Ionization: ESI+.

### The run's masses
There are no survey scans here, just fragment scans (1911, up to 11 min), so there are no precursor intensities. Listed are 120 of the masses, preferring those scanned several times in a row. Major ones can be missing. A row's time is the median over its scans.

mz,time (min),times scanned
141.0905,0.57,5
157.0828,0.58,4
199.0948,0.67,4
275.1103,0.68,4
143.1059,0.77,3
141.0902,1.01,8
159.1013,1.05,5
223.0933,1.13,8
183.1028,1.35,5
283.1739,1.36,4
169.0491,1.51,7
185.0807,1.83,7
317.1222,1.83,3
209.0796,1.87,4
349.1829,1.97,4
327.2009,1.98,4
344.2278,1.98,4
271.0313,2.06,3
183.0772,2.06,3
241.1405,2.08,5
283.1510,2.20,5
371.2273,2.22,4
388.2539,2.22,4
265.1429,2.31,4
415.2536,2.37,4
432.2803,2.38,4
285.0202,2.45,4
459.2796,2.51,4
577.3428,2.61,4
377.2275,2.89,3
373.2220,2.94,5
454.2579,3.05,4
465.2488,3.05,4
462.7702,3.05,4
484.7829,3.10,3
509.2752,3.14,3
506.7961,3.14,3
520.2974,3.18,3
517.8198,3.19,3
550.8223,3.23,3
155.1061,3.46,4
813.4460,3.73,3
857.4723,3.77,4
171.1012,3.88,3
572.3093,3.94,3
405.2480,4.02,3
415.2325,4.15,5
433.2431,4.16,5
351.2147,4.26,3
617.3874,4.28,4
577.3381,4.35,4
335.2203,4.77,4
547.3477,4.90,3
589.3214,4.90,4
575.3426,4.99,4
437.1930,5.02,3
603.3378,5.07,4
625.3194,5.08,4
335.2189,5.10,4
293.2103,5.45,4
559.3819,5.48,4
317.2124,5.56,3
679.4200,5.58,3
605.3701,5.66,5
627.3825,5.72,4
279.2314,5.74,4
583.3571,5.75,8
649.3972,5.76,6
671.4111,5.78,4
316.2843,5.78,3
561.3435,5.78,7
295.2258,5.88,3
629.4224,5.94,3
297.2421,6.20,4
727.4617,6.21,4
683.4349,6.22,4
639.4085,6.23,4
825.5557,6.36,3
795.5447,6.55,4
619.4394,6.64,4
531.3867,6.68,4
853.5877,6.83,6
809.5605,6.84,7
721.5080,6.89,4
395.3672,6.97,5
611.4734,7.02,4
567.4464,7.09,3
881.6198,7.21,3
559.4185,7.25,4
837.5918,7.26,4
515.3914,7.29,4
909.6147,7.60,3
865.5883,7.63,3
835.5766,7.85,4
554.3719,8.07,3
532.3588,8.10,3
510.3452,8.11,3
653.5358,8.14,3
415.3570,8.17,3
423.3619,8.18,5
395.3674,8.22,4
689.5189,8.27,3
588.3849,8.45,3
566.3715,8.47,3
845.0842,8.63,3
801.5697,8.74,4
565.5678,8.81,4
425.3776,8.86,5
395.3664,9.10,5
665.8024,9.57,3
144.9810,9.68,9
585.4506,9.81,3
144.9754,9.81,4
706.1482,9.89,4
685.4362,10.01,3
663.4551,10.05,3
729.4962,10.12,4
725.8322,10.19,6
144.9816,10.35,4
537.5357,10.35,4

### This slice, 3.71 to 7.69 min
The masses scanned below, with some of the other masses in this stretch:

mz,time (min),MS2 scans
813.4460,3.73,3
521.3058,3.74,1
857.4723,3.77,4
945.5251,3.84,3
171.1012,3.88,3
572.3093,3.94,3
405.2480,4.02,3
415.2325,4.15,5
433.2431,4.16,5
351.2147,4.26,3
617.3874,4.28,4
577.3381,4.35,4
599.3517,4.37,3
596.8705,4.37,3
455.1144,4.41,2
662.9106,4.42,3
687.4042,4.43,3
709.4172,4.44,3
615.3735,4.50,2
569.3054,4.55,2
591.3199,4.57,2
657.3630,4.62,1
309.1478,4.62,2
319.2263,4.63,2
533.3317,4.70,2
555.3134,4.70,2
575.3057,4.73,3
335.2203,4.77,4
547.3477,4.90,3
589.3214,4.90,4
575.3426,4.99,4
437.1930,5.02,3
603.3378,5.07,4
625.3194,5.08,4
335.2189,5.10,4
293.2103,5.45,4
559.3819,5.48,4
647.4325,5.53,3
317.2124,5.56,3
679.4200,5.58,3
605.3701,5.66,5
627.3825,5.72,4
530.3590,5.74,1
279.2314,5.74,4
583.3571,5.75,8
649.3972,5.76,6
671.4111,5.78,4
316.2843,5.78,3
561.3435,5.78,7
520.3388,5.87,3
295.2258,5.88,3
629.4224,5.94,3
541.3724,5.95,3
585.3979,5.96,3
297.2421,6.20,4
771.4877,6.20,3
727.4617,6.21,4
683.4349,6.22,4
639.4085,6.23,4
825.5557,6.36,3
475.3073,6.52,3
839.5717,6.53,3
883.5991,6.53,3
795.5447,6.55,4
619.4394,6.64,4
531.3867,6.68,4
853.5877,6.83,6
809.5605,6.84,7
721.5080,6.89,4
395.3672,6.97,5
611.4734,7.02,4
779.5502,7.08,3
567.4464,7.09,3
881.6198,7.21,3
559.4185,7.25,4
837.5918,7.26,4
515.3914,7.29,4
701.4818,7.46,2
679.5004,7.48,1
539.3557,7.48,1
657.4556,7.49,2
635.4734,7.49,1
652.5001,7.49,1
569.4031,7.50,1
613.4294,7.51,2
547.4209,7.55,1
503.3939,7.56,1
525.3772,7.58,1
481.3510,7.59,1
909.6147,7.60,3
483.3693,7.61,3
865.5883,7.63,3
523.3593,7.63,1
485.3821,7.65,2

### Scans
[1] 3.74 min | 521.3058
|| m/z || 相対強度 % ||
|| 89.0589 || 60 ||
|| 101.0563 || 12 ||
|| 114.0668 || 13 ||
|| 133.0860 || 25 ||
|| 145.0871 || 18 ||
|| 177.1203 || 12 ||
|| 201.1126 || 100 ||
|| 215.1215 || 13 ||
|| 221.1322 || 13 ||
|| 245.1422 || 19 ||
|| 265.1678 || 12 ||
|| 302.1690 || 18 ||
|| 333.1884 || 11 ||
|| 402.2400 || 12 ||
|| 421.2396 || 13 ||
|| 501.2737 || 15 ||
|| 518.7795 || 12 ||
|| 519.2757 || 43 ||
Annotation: By mass alone: 133.0860 C6H13O3+, 89.0589 C4H9O2+.

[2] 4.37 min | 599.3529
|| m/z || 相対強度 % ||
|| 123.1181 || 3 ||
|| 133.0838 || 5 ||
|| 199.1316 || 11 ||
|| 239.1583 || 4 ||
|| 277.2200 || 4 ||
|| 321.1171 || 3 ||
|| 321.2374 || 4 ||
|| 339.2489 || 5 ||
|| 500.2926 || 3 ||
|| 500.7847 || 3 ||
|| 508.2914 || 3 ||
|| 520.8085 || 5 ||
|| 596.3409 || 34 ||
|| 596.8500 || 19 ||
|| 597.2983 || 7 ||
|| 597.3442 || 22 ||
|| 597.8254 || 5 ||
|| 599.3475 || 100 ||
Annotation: Unknown.

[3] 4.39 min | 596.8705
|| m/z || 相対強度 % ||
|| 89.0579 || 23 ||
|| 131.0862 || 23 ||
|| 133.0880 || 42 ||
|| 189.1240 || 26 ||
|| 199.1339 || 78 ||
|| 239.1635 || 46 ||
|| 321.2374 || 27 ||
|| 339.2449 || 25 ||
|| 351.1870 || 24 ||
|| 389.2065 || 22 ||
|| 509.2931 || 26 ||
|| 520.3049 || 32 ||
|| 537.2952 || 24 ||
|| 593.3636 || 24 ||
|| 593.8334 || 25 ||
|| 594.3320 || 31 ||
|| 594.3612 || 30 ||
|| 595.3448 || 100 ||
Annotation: Unassigned.

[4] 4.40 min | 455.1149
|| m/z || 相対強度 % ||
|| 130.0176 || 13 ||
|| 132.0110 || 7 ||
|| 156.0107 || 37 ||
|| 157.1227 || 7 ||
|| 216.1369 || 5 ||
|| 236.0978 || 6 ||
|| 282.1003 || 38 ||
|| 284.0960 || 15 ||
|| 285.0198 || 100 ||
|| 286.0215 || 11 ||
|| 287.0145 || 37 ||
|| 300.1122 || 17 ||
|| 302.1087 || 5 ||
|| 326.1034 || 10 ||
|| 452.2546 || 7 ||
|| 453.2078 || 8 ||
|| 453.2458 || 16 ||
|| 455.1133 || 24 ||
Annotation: Fragment formulas: 287.0145 C12H12ClO4S+, 285.0198 C10H10ClN4O2S+, 282.1003 C13H17ClN3O2+, 157.1227 C9H17O2+, 156.0107 C6H6NO2S+, 132.0110 C4H6NO2S+. Ion C19H24ClN4O5S+, likely [M+H]+ of C19H23ClN4O5S; structure open. Estimated probability 0.78.
Possible structures for C19H23ClN4O5S [M+H]+ (probability): O=C(O)CCCCCCCC(=O)Nc1ccc(S(=O)(=O)Nc2ccc(Cl)nn2)cc1 (in silico), p=0.18; none of these, p=0.82

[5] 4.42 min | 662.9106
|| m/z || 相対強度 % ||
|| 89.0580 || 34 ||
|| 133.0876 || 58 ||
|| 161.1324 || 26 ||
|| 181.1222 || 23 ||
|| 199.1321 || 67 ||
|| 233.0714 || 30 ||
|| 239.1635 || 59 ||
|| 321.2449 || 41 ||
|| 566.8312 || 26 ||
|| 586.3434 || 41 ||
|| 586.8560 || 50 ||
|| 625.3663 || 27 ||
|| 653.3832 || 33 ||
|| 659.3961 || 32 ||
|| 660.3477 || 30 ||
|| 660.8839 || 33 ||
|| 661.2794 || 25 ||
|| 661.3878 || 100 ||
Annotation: By mass alone: 161.1324 C12H17+.

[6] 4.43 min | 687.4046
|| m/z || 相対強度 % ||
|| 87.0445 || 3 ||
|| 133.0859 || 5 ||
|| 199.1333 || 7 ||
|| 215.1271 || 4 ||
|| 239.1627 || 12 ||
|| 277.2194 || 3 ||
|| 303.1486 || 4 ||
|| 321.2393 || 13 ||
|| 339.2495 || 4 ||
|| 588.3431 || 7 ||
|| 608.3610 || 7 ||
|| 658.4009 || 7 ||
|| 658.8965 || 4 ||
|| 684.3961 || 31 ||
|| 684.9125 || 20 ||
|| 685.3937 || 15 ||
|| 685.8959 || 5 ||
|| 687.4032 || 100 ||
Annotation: By mass alone: 133.0859 C6H13O3+, 87.0445 C4H7O2+.

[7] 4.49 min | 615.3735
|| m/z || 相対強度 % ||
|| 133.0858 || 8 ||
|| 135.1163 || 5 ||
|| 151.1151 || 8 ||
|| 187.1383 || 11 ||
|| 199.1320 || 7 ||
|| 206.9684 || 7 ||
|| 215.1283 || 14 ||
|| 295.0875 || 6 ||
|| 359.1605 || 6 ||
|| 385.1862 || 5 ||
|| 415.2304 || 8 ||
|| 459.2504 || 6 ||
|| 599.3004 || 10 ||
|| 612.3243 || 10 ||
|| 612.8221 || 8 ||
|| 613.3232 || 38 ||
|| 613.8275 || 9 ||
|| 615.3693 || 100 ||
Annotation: By mass alone: 135.1163 C10H15+, 133.0858 C6H13O3+.

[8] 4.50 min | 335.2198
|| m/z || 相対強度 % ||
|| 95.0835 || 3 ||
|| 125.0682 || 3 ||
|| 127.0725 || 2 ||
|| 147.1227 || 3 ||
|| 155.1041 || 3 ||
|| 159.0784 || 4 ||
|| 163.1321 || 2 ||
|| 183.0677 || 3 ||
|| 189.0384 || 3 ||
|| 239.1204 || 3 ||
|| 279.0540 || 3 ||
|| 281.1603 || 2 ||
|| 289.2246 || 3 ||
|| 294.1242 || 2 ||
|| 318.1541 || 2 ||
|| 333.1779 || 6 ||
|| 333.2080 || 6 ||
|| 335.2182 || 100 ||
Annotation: Tentative composition C18H32NaO4+. This scan alone may not settle the call.

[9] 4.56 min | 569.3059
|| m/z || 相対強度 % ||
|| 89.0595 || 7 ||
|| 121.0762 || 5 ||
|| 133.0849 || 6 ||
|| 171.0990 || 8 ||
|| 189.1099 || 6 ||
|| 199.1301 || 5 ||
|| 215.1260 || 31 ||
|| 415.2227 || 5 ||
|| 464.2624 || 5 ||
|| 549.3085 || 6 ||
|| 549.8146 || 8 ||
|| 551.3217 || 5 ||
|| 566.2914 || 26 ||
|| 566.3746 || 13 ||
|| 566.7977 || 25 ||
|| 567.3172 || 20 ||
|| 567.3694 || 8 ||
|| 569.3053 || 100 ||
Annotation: By mass alone: 121.0762 C7H9N2+, 89.0595 C4H9O2+.

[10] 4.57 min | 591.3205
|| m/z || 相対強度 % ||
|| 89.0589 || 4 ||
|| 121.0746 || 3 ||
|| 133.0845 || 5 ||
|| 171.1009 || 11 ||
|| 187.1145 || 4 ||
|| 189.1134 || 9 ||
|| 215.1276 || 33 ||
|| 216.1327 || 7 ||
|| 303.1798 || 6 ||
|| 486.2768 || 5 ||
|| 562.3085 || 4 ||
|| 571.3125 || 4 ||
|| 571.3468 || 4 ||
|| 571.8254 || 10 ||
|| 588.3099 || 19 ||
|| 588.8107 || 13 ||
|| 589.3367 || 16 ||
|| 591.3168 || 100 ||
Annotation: Losses from the precursor: HF to 571.3125. By mass alone: 89.0589 C4H9O2+.

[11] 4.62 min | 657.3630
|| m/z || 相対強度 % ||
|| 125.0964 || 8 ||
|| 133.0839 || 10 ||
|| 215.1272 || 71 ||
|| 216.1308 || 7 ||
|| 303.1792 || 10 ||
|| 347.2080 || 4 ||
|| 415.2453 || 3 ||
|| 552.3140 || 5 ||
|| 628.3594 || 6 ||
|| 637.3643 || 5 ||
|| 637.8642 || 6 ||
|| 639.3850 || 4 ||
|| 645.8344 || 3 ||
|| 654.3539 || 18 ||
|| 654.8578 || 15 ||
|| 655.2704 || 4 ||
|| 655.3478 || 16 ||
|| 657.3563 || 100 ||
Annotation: Tentative composition C35H54NaO10+. This scan alone may not settle the call. Estimated probability 0.75.

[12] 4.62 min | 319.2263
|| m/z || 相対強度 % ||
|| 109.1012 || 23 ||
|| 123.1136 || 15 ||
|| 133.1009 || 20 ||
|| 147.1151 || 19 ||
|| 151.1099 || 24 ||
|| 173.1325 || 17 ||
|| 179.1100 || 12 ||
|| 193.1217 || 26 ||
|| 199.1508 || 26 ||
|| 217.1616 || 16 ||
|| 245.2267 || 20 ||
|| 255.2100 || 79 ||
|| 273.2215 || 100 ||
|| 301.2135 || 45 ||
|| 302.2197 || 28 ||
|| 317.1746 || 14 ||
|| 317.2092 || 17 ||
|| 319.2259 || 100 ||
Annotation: Losses from the precursor: CH2O2 to 273.2215, CH2O2 + H2O to 255.2100, C2H2O3 to 245.2267. The ion is C20H31O3+. This scan alone may not settle the call. Estimated probability 0.98.

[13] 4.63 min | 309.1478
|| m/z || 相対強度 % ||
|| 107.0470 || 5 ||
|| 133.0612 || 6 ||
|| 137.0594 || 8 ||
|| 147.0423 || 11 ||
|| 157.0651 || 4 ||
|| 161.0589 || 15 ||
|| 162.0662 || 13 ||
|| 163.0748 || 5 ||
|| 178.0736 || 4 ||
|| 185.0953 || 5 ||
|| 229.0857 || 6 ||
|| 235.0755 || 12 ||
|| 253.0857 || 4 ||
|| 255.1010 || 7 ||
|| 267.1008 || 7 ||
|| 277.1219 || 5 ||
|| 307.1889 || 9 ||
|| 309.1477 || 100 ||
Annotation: Losses from the precursor: CH4O to 277.1219, C3H6 to 267.1008, C4H8 to 253.0857. Assigned ions: 235.0755 C16H11O2+, 161.0589 C10H9O2+. Ion C20H21O3+, likely [M+H]+ of C20H20O3; structure open.

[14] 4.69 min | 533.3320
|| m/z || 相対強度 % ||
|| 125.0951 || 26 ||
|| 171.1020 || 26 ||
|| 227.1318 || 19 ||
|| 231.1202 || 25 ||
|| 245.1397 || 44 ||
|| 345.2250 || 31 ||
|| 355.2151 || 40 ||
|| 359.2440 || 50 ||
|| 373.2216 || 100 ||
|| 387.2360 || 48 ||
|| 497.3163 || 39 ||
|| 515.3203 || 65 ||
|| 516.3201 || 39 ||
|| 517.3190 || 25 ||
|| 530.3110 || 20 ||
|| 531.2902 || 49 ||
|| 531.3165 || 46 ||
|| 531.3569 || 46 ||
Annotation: Losses from the precursor: H2O to 515.3203. By mass alone: 171.1020 C9H15O3+. Tentative formulas, best first: C28H45N4O6+, score 0.13.

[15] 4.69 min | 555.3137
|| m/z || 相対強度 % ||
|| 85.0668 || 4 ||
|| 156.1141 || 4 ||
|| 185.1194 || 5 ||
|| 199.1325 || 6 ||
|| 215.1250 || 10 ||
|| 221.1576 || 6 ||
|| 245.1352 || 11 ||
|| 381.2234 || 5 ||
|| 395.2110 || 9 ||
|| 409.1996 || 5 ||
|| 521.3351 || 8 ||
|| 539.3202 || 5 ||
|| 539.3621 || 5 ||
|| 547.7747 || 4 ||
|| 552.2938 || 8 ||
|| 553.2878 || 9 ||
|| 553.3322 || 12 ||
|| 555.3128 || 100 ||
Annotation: Tentative composition C27H48NaO10+. Another ion of the same compound would help confirm this.

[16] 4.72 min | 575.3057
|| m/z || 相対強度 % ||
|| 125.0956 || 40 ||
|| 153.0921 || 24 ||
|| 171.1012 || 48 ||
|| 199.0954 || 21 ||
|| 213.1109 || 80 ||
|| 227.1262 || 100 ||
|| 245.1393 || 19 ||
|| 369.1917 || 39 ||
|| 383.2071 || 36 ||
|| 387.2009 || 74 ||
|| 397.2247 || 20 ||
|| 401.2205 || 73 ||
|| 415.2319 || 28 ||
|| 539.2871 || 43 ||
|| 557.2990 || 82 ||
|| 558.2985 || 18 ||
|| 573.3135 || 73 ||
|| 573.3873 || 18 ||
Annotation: Tentative composition C28H47O12+. This scan alone may not settle the call.

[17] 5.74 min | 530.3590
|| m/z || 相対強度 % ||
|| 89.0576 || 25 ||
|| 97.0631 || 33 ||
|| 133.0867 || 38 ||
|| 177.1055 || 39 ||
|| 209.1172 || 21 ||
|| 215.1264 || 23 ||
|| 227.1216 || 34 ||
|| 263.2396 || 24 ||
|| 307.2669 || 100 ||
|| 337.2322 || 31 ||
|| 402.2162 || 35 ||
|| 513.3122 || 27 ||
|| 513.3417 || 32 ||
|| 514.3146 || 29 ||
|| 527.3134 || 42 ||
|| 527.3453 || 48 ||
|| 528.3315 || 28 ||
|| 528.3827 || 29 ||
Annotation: Unknown.

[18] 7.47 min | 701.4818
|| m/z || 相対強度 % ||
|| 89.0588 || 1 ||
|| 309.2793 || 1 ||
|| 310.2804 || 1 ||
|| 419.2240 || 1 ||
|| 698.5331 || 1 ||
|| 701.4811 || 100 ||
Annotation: Likely CCCCCCCCC=CCCCCCCCC(=O)OCCOCCOCCOCCOCCOCCOCCOCCOCCO or a close isomer (C36H70O11, [M+Na]+). Estimated probability 0.73.

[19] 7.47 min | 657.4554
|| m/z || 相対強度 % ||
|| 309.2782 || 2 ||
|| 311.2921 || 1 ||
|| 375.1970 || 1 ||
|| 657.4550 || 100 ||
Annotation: [M+Na]+ of C34H66O10; a weak lead is CCCCCCCCC=CCCCCCCCC(=O)OCCOCCOCCOCCOCCOCCOCCOCCO or something close to it. Estimated probability 0.61. Likely class: Fatty Acyls. This scan alone may not settle the call.

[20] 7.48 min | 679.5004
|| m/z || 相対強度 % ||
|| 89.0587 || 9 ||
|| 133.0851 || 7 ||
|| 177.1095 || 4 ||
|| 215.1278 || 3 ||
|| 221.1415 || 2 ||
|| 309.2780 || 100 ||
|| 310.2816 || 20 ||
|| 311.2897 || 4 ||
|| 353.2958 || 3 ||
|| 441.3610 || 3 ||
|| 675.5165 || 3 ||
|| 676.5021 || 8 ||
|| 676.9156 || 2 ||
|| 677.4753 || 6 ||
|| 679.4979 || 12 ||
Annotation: Elutes with scan 18, and the two masses fit one molecule, C36H70O11, as [M+Na]+ there and [M+H]+ here. The ion is then C36H71O11+.

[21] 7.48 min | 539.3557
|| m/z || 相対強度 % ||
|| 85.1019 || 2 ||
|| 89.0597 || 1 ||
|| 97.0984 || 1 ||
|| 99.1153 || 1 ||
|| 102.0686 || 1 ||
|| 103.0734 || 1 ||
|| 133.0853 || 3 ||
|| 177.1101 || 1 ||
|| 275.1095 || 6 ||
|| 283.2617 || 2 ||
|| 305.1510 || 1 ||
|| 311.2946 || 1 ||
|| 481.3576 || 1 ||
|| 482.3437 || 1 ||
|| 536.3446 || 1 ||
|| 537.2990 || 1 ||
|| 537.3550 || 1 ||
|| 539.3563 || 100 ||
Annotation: Tentative composition C28H52NaO8+. This scan alone may not settle the call. Estimated probability 0.73.

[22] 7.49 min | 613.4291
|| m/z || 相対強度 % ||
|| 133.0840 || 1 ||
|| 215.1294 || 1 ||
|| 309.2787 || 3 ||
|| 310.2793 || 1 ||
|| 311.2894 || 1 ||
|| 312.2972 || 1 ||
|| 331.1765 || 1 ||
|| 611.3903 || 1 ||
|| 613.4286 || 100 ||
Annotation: The ion is C32H62NaO9+. This scan alone may not settle the call.

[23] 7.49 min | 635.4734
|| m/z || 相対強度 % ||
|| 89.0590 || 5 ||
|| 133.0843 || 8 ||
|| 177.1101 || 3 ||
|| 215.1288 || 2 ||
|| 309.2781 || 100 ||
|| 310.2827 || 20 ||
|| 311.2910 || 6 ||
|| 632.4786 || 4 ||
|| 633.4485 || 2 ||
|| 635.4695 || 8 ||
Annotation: Comes out with scan 19, and the two masses fit one molecule, C34H66O10, as [M+Na]+ there and [M+H]+ here. [M+H]+ of C34H66O10; a weak lead is CCCCCCCCC=CCCCCCCCC(=O)OCCOCCOCCOCCOCCOCCOCCOCCO or something close to it. Estimated probability 0.60. Likely class: Fatty Acyls. This scan alone may not settle the call.

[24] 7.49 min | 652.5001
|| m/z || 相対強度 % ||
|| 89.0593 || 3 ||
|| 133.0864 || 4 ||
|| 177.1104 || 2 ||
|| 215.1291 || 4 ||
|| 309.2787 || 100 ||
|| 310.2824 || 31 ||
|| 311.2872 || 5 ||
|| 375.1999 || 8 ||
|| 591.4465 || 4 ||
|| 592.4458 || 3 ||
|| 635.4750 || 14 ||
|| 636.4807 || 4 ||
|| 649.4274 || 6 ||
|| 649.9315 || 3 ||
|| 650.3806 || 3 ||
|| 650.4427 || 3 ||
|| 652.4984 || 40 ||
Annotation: Comes out with scan 19, and together they fit one molecule, C34H66O10, as [M+Na]+ there and [M+NH4]+ here. [M+NH4]+ of C34H66O10; a weak lead is CCCCCCCCC=CCCCCCCCC(=O)OCCOCCOCCOCCOCCOCCOCCOCCO or something close to it. Estimated probability 0.58. Likely class: Fatty Acyls.

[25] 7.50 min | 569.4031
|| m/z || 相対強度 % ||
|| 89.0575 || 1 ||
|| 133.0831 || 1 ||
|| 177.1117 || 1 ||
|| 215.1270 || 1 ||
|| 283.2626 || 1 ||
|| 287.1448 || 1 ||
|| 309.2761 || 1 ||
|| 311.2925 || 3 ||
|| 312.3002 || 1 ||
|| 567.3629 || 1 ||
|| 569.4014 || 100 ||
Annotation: Assigned product ions: 311.2925 C20H39O2+, 309.2761 C18H38NaO2+, 287.1448 C12H24NaO6+, 215.1270 C11H19O4+. [M+Na]+ of C30H58O8; a weak lead is CCCCCCCCC=CCCCCCCCC(=O)OCCOCCOCCOCCOCCOCCO or something close to it. Estimated probability 0.61. Likely class: Fatty Acyls.

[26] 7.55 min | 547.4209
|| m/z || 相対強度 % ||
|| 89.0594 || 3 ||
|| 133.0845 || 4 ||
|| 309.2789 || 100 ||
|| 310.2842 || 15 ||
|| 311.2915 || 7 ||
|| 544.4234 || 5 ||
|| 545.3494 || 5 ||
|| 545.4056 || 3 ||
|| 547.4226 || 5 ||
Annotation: Appears at about the same time as scan 25, and the two masses fit one molecule, C30H58O8, as [M+Na]+ there and [M+H]+ here. The ion is then C30H59O8+.

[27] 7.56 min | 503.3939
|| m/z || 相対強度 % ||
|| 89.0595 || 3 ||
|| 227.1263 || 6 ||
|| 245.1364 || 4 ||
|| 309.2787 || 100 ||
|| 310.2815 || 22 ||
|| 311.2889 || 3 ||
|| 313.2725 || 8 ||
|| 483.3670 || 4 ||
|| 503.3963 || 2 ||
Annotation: Ion C28H55O7+, likely [M+H]+ of C28H54O7; structure open. Estimated probability 0.84. Likely class: Fatty Acyls.

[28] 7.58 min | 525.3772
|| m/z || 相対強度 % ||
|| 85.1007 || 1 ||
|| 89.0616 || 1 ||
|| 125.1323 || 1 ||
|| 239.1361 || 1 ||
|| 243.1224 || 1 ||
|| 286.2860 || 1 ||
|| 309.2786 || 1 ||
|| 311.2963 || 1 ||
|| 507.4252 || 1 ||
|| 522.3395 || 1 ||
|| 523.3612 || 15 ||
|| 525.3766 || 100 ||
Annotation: Elutes with scan 27, and the two masses fit one molecule, C28H54O7, as [M+H]+ there and [M+Na]+ here. That would make the ion C28H54NaO7+.

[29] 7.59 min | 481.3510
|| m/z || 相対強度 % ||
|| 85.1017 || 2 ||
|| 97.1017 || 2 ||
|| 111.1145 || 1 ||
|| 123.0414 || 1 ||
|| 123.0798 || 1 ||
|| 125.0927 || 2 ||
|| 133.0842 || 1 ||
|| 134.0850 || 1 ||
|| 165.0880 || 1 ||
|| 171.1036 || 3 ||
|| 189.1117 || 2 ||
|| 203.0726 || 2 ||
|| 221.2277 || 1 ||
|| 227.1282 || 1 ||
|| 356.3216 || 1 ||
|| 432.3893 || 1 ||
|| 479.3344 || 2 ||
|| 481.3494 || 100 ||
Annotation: Tentative composition C26H50NaO6+. Another ion of the same compound would help confirm this.

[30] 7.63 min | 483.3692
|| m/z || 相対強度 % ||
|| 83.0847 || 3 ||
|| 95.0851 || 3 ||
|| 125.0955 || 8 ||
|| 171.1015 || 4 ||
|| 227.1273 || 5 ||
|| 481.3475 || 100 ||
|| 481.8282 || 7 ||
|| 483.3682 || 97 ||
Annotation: Tentative composition C28H51O6+. This scan alone may not settle the call.

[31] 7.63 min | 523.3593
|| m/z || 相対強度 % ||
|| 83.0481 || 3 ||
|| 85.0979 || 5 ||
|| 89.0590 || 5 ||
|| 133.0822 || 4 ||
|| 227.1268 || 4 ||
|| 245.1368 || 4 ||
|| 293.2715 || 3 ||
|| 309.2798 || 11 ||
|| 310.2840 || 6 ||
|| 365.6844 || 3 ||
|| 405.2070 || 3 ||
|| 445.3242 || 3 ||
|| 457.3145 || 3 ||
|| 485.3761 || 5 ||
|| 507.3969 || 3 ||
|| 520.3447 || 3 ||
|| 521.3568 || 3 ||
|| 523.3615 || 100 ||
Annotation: Tentative composition C28H52NaO7+. This scan alone may not settle the call.

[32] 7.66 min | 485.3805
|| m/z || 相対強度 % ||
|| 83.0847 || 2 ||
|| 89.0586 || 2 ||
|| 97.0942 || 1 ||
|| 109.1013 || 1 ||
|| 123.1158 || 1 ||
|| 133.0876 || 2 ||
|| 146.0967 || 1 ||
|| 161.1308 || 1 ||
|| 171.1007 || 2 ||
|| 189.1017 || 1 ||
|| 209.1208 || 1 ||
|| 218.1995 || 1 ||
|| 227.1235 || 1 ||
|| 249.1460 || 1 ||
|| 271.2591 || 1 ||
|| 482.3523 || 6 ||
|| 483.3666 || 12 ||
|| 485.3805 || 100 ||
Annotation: Tentative composition C26H54NaO6+. This scan alone may not settle the call.

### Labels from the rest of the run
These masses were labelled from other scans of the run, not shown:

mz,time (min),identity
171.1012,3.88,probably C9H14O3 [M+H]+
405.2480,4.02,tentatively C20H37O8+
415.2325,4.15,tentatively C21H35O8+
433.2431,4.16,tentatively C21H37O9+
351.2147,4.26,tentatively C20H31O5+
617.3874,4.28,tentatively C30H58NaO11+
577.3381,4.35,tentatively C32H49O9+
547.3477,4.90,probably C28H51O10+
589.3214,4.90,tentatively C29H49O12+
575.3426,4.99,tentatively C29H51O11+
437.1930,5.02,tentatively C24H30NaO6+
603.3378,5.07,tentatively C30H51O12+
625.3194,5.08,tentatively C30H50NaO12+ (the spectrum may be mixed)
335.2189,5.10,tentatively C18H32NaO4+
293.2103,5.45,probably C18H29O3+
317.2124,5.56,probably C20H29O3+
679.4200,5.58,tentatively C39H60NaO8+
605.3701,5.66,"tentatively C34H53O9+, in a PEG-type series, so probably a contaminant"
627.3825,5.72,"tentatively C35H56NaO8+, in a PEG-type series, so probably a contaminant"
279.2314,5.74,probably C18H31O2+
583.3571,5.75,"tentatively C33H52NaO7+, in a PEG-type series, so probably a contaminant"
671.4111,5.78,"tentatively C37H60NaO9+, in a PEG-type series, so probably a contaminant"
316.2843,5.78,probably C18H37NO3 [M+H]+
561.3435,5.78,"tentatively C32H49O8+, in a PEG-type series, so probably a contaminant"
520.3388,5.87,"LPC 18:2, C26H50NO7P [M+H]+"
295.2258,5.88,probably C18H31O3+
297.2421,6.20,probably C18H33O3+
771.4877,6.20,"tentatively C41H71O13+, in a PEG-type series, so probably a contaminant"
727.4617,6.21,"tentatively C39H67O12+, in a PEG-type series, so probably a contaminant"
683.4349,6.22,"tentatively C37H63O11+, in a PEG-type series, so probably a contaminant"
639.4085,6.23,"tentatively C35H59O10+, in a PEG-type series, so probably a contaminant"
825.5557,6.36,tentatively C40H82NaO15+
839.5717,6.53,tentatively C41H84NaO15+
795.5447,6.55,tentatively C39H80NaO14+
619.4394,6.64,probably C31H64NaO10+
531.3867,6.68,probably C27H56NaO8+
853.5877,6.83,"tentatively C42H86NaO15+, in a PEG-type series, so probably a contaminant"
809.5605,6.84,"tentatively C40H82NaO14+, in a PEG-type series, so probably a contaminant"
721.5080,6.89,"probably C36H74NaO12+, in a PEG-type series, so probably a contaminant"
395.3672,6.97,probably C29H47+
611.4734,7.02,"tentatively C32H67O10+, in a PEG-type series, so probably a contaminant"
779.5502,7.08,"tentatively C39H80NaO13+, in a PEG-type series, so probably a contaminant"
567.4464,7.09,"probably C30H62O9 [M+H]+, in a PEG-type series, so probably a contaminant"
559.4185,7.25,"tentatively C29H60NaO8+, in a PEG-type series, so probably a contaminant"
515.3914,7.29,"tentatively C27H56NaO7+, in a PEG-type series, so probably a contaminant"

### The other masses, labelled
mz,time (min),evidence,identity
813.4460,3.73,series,"likely a PEG-type polymer or detergent, in a series 44.026 Da apart in neutral mass"
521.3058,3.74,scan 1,unknown
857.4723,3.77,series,"likely a PEG-type polymer or detergent, in a series 44.026 Da apart in neutral mass"
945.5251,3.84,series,"likely a PEG-type polymer or detergent, in a series 44.026 Da apart in neutral mass"
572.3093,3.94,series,"likely a PEG-type polymer or detergent, in a series 44.026 Da apart in neutral mass"
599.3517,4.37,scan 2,unknown
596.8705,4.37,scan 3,unknown
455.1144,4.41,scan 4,probably C19H23ClN4O5S [M+H]+
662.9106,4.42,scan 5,unknown
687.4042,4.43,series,"likely a PEG-type polymer or detergent, in a series 44.026 Da apart in neutral mass"
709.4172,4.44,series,"likely a PEG-type polymer or detergent, in a series 44.026 Da apart in neutral mass"
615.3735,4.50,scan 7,unknown
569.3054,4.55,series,"likely a PEG-type polymer or detergent, in a series 44.026 Da apart in neutral mass"
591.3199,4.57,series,"likely a PEG-type polymer or detergent, in a series 44.026 Da apart in neutral mass"
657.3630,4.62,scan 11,"tentatively C35H54NaO10+, in a PEG-type series, so probably a contaminant"
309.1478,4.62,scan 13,probably C20H20O3 [M+H]+
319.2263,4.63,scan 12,probably C20H31O3+
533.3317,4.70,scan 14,unknown
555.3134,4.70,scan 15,tentatively C27H48NaO10+
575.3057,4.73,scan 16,tentatively C28H47O12+
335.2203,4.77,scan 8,tentatively C18H32NaO4+
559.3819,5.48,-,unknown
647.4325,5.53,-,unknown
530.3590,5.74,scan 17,unknown
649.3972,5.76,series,"likely a PEG-type polymer or detergent, in a series 44.026 Da apart in neutral mass"
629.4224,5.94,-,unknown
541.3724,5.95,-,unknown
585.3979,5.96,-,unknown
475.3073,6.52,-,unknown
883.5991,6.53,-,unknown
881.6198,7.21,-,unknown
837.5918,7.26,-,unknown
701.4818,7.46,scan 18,"likely CCCCCCCCC=CCCCCCCCC(=O)OCCOCCOCCOCCOCCOCCOCCOCCOCCO or an isomer, C36H70O11 [M+Na]+, usually a lab contaminant"
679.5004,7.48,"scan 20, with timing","probably [M+H]+ of the molecule that gives 701.4818 (C36H70O11), usually a lab contaminant"
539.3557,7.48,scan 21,tentatively C28H52NaO8+
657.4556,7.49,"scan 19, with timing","probably [M+Na]+ of the molecule that gives 635.4734 (C34H66O10), usually a lab contaminant"
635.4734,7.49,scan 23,"tentatively CCCCCCCCC=CCCCCCCCC(=O)OCCOCCOCCOCCOCCOCCOCCOCCO or an isomer, C34H66O10 [M+H]+, usually a lab contaminant"
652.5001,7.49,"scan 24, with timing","probably [M+NH4]+ of the molecule that gives 635.4734 (C34H66O10), usually a lab contaminant"
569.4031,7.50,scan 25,"tentatively CCCCCCCCC=CCCCCCCCC(=O)OCCOCCOCCOCCOCCOCCO or an isomer, C30H58O8 [M+Na]+, usually a lab contaminant"
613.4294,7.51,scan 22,"probably C32H62NaO9+, in a PEG-type series, so probably a contaminant"
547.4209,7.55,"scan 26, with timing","probably [M+H]+ of the molecule that gives 569.4031 (tentatively CCCCCCCCC=CCCCCCCCC(=O)OCCOCCOCCOCCOCCOCCO or an isomer), usually a lab contaminant"
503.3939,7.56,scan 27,probably C28H54O7 [M+H]+
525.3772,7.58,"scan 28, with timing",probably [M+Na]+ of the molecule that gives 503.3939 (C28H54O7)
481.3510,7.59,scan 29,"tentatively C26H50NaO6+, in a PEG-type series, so probably a contaminant"
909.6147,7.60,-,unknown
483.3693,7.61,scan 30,tentatively C28H51O6+
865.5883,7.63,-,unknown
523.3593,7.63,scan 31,tentatively C28H52NaO7+
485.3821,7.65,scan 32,tentatively C26H54NaO6+

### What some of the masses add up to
- At 7.46 min, 2 masses probably come from one molecule, likely CCCCCCCCC=CCCCCCCCC(=O)OCCOCCOCCOCCOCCOCCOCCOCCOCCO or an isomer (C36H70O11), usually a lab contaminant: 701.4818 [M+Na]+ and 679.5004 [M+H]+.
- At 7.49 min, 3 masses probably come from one molecule, tentatively CCCCCCCCC=CCCCCCCCC(=O)OCCOCCOCCOCCOCCOCCOCCOCCO or an isomer (C34H66O10), usually a lab contaminant: 635.4734 [M+H]+, 657.4556 [M+Na]+ and 652.5001 [M+NH4]+.
- At 7.50 min, 2 masses probably come from one molecule, tentatively CCCCCCCCC=CCCCCCCCC(=O)OCCOCCOCCOCCOCCOCCO or an isomer (C30H58O8), usually a lab contaminant: 569.4031 [M+Na]+ and 547.4209 [M+H]+.
- At 7.56 min, 2 masses probably come from one molecule, C28H54O7: 503.3939 [M+H]+ and 525.3772 [M+Na]+.